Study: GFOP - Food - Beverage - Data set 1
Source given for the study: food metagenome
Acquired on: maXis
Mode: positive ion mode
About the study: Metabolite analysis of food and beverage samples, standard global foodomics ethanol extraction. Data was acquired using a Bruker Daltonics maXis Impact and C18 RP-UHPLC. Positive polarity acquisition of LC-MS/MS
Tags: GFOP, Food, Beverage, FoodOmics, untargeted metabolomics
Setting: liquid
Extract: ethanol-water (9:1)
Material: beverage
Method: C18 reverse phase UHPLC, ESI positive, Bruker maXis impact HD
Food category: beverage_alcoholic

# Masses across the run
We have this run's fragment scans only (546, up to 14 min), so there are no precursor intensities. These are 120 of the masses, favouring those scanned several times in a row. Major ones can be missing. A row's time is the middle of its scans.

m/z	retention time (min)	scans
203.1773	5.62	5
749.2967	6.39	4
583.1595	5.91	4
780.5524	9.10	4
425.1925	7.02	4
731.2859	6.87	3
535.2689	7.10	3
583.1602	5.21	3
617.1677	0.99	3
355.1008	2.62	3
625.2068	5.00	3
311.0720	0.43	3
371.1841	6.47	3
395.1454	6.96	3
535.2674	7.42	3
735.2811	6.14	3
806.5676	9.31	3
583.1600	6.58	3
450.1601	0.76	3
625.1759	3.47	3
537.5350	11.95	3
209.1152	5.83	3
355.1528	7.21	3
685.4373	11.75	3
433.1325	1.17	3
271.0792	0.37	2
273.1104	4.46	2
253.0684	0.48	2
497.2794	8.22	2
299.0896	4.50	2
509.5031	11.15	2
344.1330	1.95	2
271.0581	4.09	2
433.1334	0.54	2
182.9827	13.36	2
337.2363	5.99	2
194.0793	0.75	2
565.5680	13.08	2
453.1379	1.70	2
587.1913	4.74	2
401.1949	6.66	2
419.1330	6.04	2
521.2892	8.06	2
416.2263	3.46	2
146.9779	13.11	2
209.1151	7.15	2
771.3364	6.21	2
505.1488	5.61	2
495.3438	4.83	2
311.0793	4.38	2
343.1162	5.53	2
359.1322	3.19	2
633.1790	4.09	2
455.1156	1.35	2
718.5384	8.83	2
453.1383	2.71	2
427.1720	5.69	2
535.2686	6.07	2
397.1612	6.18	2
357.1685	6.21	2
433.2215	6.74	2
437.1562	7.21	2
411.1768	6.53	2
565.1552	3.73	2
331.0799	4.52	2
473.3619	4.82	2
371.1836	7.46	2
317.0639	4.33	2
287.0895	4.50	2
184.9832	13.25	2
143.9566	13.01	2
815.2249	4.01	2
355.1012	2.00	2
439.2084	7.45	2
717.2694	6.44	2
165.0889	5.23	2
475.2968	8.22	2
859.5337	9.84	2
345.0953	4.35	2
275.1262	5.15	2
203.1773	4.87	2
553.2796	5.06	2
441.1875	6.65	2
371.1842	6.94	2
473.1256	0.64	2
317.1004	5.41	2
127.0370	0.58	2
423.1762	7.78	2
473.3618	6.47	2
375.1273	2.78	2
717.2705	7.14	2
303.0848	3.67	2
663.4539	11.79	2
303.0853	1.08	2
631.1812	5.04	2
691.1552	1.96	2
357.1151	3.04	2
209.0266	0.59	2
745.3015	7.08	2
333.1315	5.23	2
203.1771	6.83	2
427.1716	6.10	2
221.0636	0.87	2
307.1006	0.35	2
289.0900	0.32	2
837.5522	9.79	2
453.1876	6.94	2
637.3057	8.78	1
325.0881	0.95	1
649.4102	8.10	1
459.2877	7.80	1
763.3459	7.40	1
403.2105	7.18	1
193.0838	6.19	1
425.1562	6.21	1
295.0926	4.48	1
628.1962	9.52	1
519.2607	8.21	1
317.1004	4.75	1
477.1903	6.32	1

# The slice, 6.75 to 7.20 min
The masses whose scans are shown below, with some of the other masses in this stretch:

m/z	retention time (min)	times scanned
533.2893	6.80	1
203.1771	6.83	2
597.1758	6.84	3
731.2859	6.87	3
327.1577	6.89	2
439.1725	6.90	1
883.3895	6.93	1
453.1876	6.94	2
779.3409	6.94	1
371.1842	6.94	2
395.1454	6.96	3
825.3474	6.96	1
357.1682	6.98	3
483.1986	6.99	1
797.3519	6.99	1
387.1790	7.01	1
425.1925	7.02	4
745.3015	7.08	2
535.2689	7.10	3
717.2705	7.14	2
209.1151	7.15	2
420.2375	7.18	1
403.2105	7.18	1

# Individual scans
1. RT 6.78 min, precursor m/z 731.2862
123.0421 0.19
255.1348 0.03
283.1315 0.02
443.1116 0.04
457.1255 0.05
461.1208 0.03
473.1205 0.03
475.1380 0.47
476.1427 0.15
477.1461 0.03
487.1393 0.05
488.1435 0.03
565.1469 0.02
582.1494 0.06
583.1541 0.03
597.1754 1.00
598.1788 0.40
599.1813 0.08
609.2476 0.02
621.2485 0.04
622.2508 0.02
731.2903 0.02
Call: Tentative formulas, best first: C37H47O15+, score 0.17.

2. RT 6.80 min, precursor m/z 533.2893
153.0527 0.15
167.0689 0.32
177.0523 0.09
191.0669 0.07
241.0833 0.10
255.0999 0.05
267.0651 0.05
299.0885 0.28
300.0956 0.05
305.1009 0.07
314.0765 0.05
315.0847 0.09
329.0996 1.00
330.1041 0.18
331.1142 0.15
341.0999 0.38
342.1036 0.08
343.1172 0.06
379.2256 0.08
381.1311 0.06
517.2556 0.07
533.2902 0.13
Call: Best ion formula, uncertain: C26H46O9P+. A better scan would help confirm this.

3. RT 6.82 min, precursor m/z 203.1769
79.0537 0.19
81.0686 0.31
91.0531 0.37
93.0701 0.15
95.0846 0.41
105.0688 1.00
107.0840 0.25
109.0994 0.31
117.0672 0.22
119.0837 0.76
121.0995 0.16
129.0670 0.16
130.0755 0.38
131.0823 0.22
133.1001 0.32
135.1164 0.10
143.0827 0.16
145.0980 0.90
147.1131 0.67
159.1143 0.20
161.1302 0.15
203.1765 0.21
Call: Fragments: 119.0837 C9H11+, 105.0688 C8H9+, 95.0846 C7H11+. Ion formula C15H23+; adduct and structure open. (p = 1.00)

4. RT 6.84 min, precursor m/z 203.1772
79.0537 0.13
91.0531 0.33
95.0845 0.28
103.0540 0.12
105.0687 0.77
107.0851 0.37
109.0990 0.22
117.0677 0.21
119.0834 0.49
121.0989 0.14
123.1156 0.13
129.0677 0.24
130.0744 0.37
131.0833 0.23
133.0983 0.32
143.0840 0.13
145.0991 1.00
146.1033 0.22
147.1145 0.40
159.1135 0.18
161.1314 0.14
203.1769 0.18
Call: Ion formula C15H23+; adduct and structure open. (p = 1.00)

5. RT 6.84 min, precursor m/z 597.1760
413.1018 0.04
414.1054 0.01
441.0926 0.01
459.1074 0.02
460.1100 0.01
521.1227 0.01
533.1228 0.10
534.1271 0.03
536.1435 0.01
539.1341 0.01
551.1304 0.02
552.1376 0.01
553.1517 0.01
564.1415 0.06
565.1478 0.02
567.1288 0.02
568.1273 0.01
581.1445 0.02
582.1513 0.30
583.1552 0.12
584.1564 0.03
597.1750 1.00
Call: Tentative formulas, best first: C25H34NaO15+, score 0.22; C27H33O15+, score 0.16.

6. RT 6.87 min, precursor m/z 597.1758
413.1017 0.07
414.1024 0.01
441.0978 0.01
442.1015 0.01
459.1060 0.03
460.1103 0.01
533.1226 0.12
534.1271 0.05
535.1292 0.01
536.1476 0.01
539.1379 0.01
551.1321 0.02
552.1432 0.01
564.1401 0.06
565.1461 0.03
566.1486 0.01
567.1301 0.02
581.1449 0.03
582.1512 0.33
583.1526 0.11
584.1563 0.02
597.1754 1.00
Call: Tentative formulas, best first: C25H34NaO15+, score 0.18.

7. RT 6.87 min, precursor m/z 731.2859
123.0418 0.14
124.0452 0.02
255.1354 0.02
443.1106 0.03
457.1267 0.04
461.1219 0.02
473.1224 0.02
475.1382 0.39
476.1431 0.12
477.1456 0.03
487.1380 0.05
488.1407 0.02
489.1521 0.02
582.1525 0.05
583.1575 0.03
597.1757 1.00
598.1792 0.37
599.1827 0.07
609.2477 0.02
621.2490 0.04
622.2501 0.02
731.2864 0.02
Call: Tentative formulas, best first: C37H47O15+, score 0.19.

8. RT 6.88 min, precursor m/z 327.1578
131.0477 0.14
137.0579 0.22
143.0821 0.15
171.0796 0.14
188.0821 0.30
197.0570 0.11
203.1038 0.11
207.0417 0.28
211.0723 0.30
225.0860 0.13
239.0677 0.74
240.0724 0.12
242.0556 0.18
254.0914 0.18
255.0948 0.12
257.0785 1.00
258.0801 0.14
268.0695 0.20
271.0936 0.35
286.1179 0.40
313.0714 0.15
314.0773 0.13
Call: Losses from the precursor: C4H8 to 271.0936. Assigned ions: 271.0936 C16H15O4+, 257.0785 C15H13O4+, 239.0677 C15H11O3+, 211.0723 C14H11O2+, 171.0796 C12H11O+, 137.0579 C8H9O2+. C20H23O4+; most likely C20H22O4 as [M+H]+. No structure assigned. (p = 0.84).
Ranked candidates for C20H22O4 [M+H]+: Dehydrodieugenol, C=CCc1cc(OC)c(O)c(-c2cc(CC=C)cc(OC)c2O)c1, p=20% | CC=Cc1cc(OC)c2c(c1)C(C)C(c1ccc(O)c(OC)c1)O2, p=10% | C=CCc1cc(OC)c(O)cc1-c1cc(O)c(OC)cc1CC=C, p=6% | C=CCc1cc(O)c(-c2cc(OC)c(CC=C)cc2O)cc1OC, p=4% | not listed, p=60%

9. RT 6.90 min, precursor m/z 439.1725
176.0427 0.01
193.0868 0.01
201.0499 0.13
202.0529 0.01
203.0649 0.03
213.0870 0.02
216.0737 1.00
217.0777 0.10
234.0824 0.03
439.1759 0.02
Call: C23H28NaO7+; most likely C23H28O7 as [M+Na]+. No structure assigned. (p = 0.72).
Ranked candidates for C23H28O7 [M+Na]+: C=CCc1cc(OC)c(OC(C)C(O)c2ccc(OC(C)=O)c(OC)c2)c(OC)c1 (in silico), p=18% | not listed, p=82%

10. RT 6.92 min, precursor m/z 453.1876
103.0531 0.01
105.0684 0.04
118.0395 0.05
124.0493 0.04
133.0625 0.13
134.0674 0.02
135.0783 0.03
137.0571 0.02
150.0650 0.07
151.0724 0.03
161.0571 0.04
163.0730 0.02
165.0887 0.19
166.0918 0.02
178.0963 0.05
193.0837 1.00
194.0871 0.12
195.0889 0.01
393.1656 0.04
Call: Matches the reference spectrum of 2-(4-Allyl-2,6-dimethoxyphenoxy)-1-(3,4-dimethoxyphenyl)propyl acetate. Formula C24H30O7, ion [M+Na]+, structure C=CCc1cc(OC)c(OC(C)C(OC(C)=O)c2ccc(OC)c(OC)c2)c(OC)c1.

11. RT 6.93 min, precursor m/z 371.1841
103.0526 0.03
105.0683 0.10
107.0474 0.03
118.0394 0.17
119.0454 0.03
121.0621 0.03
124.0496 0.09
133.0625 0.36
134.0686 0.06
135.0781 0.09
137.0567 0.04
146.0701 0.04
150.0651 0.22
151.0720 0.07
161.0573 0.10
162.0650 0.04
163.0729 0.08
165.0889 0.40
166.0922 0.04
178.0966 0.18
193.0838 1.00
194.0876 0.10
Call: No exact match. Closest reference: 2-(4-Allyl-2,6-dimethoxyphenoxy)-1-(3,4,5-trimethoxyphenyl)-1-propanol, C=CCc1cc(OC)c(OC(C)C(O)c2cc(OC)c(OC)c(OC)c2)c(OC)c1 ([M+H-H2O]+ 401.1959), shifted by -30.0106 (-CH2O). Ion formula C22H27O5+.

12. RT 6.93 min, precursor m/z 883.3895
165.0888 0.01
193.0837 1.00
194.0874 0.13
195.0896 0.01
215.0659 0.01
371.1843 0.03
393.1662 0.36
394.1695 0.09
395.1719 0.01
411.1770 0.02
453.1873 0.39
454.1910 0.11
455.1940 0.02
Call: Elutes with scan 10, and the two masses fit one molecule, C24H30O7, as [M+Na]+ there and [2M+Na]+ here. The ion is then C48H60NaO14+.

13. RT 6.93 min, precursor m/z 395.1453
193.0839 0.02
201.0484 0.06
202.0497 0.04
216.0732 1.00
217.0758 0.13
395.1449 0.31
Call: Tentatively C=CCc1cc(OC)c(OC(C)C(O)c2ccc3c(c2)OCO3)c(OC)c1 or a related isomer (C21H24O6, [M+Na]+). (p = 0.51).
Ranked candidates for C21H24O6 [M+Na]+: C=CCc1cc(OC)c(OC(C)C(O)c2ccc3c(c2)OCO3)c(OC)c1, p=32% | not listed, p=68%

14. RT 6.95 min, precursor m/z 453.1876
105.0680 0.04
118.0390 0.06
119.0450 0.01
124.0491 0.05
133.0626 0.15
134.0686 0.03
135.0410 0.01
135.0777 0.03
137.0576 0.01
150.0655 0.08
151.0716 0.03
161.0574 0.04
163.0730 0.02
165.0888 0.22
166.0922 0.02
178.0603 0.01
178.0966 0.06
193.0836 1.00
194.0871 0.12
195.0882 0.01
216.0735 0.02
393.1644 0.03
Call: 2-(4-Allyl-2,6-dimethoxyphenoxy)-1-(3,4-dimethoxyphenyl)propyl acetate, C24H30O7, [M+Na]+, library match (level 2). SMILES C=CCc1cc(OC)c(OC(C)C(OC(C)=O)c2ccc(OC)c(OC)c2)c(OC)c1

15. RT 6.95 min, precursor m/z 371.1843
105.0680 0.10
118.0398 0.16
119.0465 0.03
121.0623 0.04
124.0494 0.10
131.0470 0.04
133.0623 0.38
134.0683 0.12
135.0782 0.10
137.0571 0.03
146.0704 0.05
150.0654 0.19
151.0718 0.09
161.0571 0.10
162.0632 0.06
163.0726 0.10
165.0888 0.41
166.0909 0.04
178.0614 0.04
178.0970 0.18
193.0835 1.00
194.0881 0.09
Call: Level 3: related to the [M+H-H2O]+ ion of 2-(4-Allyl-2,6-dimethoxyphenoxy)-1-(3,4,5-trimethoxyphenyl)-1-propanol, C=CCc1cc(OC)c(OC(C)C(O)c2cc(OC)c(OC)c(OC)c2)c(OC)c1, with -CH2O (-30.0106 Da). That gives C22H27O5+.

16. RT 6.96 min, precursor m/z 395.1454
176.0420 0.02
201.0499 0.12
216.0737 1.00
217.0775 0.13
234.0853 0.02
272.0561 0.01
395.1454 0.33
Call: Tentatively C=CCc1cc(OC)c(OC(C)C(O)c2ccc3c(c2)OCO3)c(OC)c1 or a related isomer (C21H24O6, [M+Na]+). (p = 0.51).
Ranked candidates for C21H24O6 [M+Na]+: C=CCc1cc(OC)c(OC(C)C(O)c2ccc3c(c2)OCO3)c(OC)c1, p=32% | not listed, p=68%

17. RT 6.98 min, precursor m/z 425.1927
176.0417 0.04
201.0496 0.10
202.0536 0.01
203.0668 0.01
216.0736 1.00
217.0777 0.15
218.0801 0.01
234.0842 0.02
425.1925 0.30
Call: C23H30NaO6+; most likely C23H30O6 as [M+Na]+. No structure assigned. (p = 0.97).
Ranked candidates for C23H30O6 [M+Na]+: C=CCc1cc(OC)c(OC(C)Cc2cc(OC)c(OC)c(OC)c2)c(OC)c1, p=48% | C=CCc1cc(OC)c(OC(C)C(OCC)c2ccc(O)c(OC)c2)c(OC)c1, p=9% | not listed, p=43%

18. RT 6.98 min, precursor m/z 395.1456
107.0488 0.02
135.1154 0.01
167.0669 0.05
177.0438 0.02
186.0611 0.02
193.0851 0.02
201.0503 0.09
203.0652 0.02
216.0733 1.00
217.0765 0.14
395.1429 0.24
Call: Tentatively C=CCc1cc(OC)c(OC(C)C(O)c2ccc3c(c2)OCO3)c(OC)c1 or a related isomer (C21H24O6, [M+Na]+). (p = 0.51).
Ranked candidates for C21H24O6 [M+Na]+: C=CCc1cc(OC)c(OC(C)C(O)c2ccc3c(c2)OCO3)c(OC)c1, p=32% | not listed, p=68%

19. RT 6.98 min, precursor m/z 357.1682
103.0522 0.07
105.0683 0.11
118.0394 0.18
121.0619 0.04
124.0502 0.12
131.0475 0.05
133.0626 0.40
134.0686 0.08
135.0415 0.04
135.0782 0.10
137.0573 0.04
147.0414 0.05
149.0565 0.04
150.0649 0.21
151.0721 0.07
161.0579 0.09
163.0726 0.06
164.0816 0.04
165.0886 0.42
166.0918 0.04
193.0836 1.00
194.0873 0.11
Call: Fragments: 193.0836 C11H13O3+, 165.0886 C10H13O2+. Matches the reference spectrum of 4-[2-(2,6-dimethoxy-4-prop-2-enylphenoxy)-1-hydroxypropyl]-2-methoxyphenol. Formula C21H26O6, ion [M+H-H2O]+, structure C=CCc1cc(OC)c(OC(C)C(O)c2ccc(O)c(OC)c2)c(OC)c1.

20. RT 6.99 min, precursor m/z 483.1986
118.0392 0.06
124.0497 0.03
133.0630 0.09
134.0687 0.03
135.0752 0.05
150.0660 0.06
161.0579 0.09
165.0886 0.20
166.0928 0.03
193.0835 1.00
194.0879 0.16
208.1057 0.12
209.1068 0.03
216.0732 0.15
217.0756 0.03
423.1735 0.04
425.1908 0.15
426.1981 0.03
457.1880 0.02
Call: Fragments: 193.0835 C11H13O3+, 165.0886 C10H13O2+, 161.0579 C10H9O2+. [M+Na]+ of C25H32O8, probably C=CCc1cc(OC)c(OC(C)C(OC(C)=O)c2cc(OC)c(OC)c(OC)c2)c(OC)c1. (p = 0.70).
Ranked candidates for C25H32O8 [M+Na]+: C=CCc1cc(OC)c(OC(C)C(OC(C)=O)c2cc(OC)c(OC)c(OC)c2)c(OC)c1, p=70% | not listed, p=30%

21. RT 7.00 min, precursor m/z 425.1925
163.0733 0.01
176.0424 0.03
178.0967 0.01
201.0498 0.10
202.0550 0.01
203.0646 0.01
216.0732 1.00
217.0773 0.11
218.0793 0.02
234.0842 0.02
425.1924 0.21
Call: Comes out with scan 20, and together they fit one molecule, C25H32O8, as [M+Na]+ there and [M+H-2H2O]+ here. Without that clue: C23H30NaO6+; most likely C23H30O6 as [M+Na]+. No structure assigned. (p = 0.97).
Ranked candidates for C23H30O6 [M+Na]+: C=CCc1cc(OC)c(OC(C)Cc2cc(OC)c(OC)c(OC)c2)c(OC)c1, p=48% | C=CCc1cc(OC)c(OC(C)C(OCC)c2ccc(O)c(OC)c2)c(OC)c1, p=9% | not listed, p=43%

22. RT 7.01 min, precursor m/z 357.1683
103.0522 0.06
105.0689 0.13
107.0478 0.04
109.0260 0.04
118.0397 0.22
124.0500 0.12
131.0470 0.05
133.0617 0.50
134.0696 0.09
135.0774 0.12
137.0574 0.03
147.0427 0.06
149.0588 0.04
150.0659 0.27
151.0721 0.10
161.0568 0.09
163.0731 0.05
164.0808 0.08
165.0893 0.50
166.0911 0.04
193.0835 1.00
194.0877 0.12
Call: Neutral formula C21H26O6 ([M+H-H2O]+); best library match 4-[2-(2,6-dimethoxy-4-prop-2-enylphenoxy)-1-hydroxypropyl]-2-methoxyphenol, SMILES C=CCc1cc(OC)c(OC(C)C(O)c2ccc(O)c(OC)c2)c(OC)c1.

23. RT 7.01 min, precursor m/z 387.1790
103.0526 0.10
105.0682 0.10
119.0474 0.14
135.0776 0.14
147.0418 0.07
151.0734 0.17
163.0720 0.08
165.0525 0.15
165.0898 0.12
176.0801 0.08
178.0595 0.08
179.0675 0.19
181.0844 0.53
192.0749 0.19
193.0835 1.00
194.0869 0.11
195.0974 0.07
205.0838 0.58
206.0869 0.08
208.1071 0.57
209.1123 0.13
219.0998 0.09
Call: Fragment formulas: 205.0838 C12H13O3+, 193.0835 C11H13O3+, 181.0844 C10H13O3+, 179.0675 C10H11O3+, 165.0525 C9H9O3+, 151.0734 C9H11O2+. Ion formula C22H27O6+; adduct and structure open. (p = 1.00)

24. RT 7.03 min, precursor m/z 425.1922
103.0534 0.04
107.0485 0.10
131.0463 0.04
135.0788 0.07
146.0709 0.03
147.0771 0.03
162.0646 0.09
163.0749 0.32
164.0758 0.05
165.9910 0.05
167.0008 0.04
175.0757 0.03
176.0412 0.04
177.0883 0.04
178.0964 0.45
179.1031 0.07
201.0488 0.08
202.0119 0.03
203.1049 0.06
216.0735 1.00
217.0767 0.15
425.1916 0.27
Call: Comes out with scan 20, and the two masses fit one molecule, C25H32O8, as [M+Na]+ there and [M+H-2H2O]+ here. Going by this scan only: Peaks explained: 201.0488 C10H10NaO3+, 163.0749 C10H11O2+, 135.0788 C9H11O+, 107.0485 C7H7O+. Best ion formula, uncertain: C23H30NaO6+. (p = 0.68).
Ranked candidates for C23H30O6 [M+Na]+: C=CCc1cc(OC)c(OC(C)C(OCC)c2ccc(O)c(OC)c2)c(OC)c1, p=30% | C=CCc1cc(OC)c(OC(C)Cc2cc(OC)c(OC)c(OC)c2)c(OC)c1, p=23% | not listed, p=47%

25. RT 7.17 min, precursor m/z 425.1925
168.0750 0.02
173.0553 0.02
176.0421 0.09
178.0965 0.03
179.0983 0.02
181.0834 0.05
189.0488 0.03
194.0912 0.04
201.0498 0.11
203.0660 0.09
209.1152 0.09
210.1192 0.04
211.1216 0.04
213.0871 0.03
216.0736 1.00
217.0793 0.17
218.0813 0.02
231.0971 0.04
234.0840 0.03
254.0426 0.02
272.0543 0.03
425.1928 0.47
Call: Comes out with scan 20, and the two masses fit one molecule, C25H32O8, as [M+Na]+ there and [M+H-2H2O]+ here. Without that clue: C23H30NaO6+; most likely C23H30O6 as [M+Na]+. No structure assigned. (p = 0.97). Class: Benzene and substituted derivatives.
Ranked candidates for C23H30O6 [M+Na]+: C=CCc1cc(OC)c(OC(C)Cc2cc(OC)c(OC)c(OC)c2)c(OC)c1, p=48% | C=CCc1cc(OC)c(OC(C)C(OCC)c2ccc(O)c(OC)c2)c(OC)c1, p=9% | not listed, p=43%

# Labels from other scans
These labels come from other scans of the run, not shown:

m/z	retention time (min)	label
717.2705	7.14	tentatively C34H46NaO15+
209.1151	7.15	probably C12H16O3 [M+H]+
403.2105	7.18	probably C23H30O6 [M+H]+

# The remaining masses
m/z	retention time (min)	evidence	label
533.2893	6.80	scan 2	tentatively C26H46O9P+
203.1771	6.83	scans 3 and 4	C15H23+
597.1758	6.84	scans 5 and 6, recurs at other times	unknown (perhaps background, or a peak's tail)
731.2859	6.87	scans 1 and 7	unknown
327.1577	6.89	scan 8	probably C20H22O4 [M+H]+
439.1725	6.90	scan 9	probably C23H28O7 [M+Na]+
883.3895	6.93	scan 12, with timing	probably [2M+Na]+ of the molecule that gives 453.1876 (C24H30O7)
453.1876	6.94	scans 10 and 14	putatively 2-(4-Allyl-2,6-dimethoxyphenoxy)-1-(3,4-dimethoxyphenyl)propyl acetate, C24H30O7 [M+Na]+
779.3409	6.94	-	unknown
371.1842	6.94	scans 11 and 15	C22H27O5+
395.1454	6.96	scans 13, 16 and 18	tentatively C=CCc1cc(OC)c(OC(C)C(O)c2ccc3c(c2)OCO3)c(OC)c1 or an isomer, C21H24O6 [M+Na]+
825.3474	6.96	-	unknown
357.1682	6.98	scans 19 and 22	putatively 4-[2-(2,6-dimethoxy-4-prop-2-enylphenoxy)-1-hydroxypropyl]-2-methoxyphenol, C21H26O6 [M+H-H2O]+
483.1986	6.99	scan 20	likely C=CCc1cc(OC)c(OC(C)C(OC(C)=O)c2cc(OC)c(OC)c(OC)c2)c(OC)c1, C25H32O8 [M+Na]+
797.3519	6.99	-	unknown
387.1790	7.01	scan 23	C22H27O6+
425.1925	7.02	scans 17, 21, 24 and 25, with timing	probably C23H30O6 [M+Na]+, though it may just be [M+H-2H2O]+ of the molecule that gives 483.1986 (C25H32O8)
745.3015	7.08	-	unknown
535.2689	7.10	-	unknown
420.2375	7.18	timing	probably [M+NH4]+ of the molecule that gives 403.2105 (C23H30O6)

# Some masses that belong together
- At 6.94 min, 2 masses probably come from one molecule, putatively 2-(4-Allyl-2,6-dimethoxyphenoxy)-1-(3,4-dimethoxyphenyl)propyl acetate (C24H30O7): 453.1876 [M+Na]+ and 883.3895 [2M+Na]+.
- At 7.18 min, 2 masses probably come from one molecule, C23H30O6: 403.2105 [M+H]+ and 420.2375 [M+NH4]+.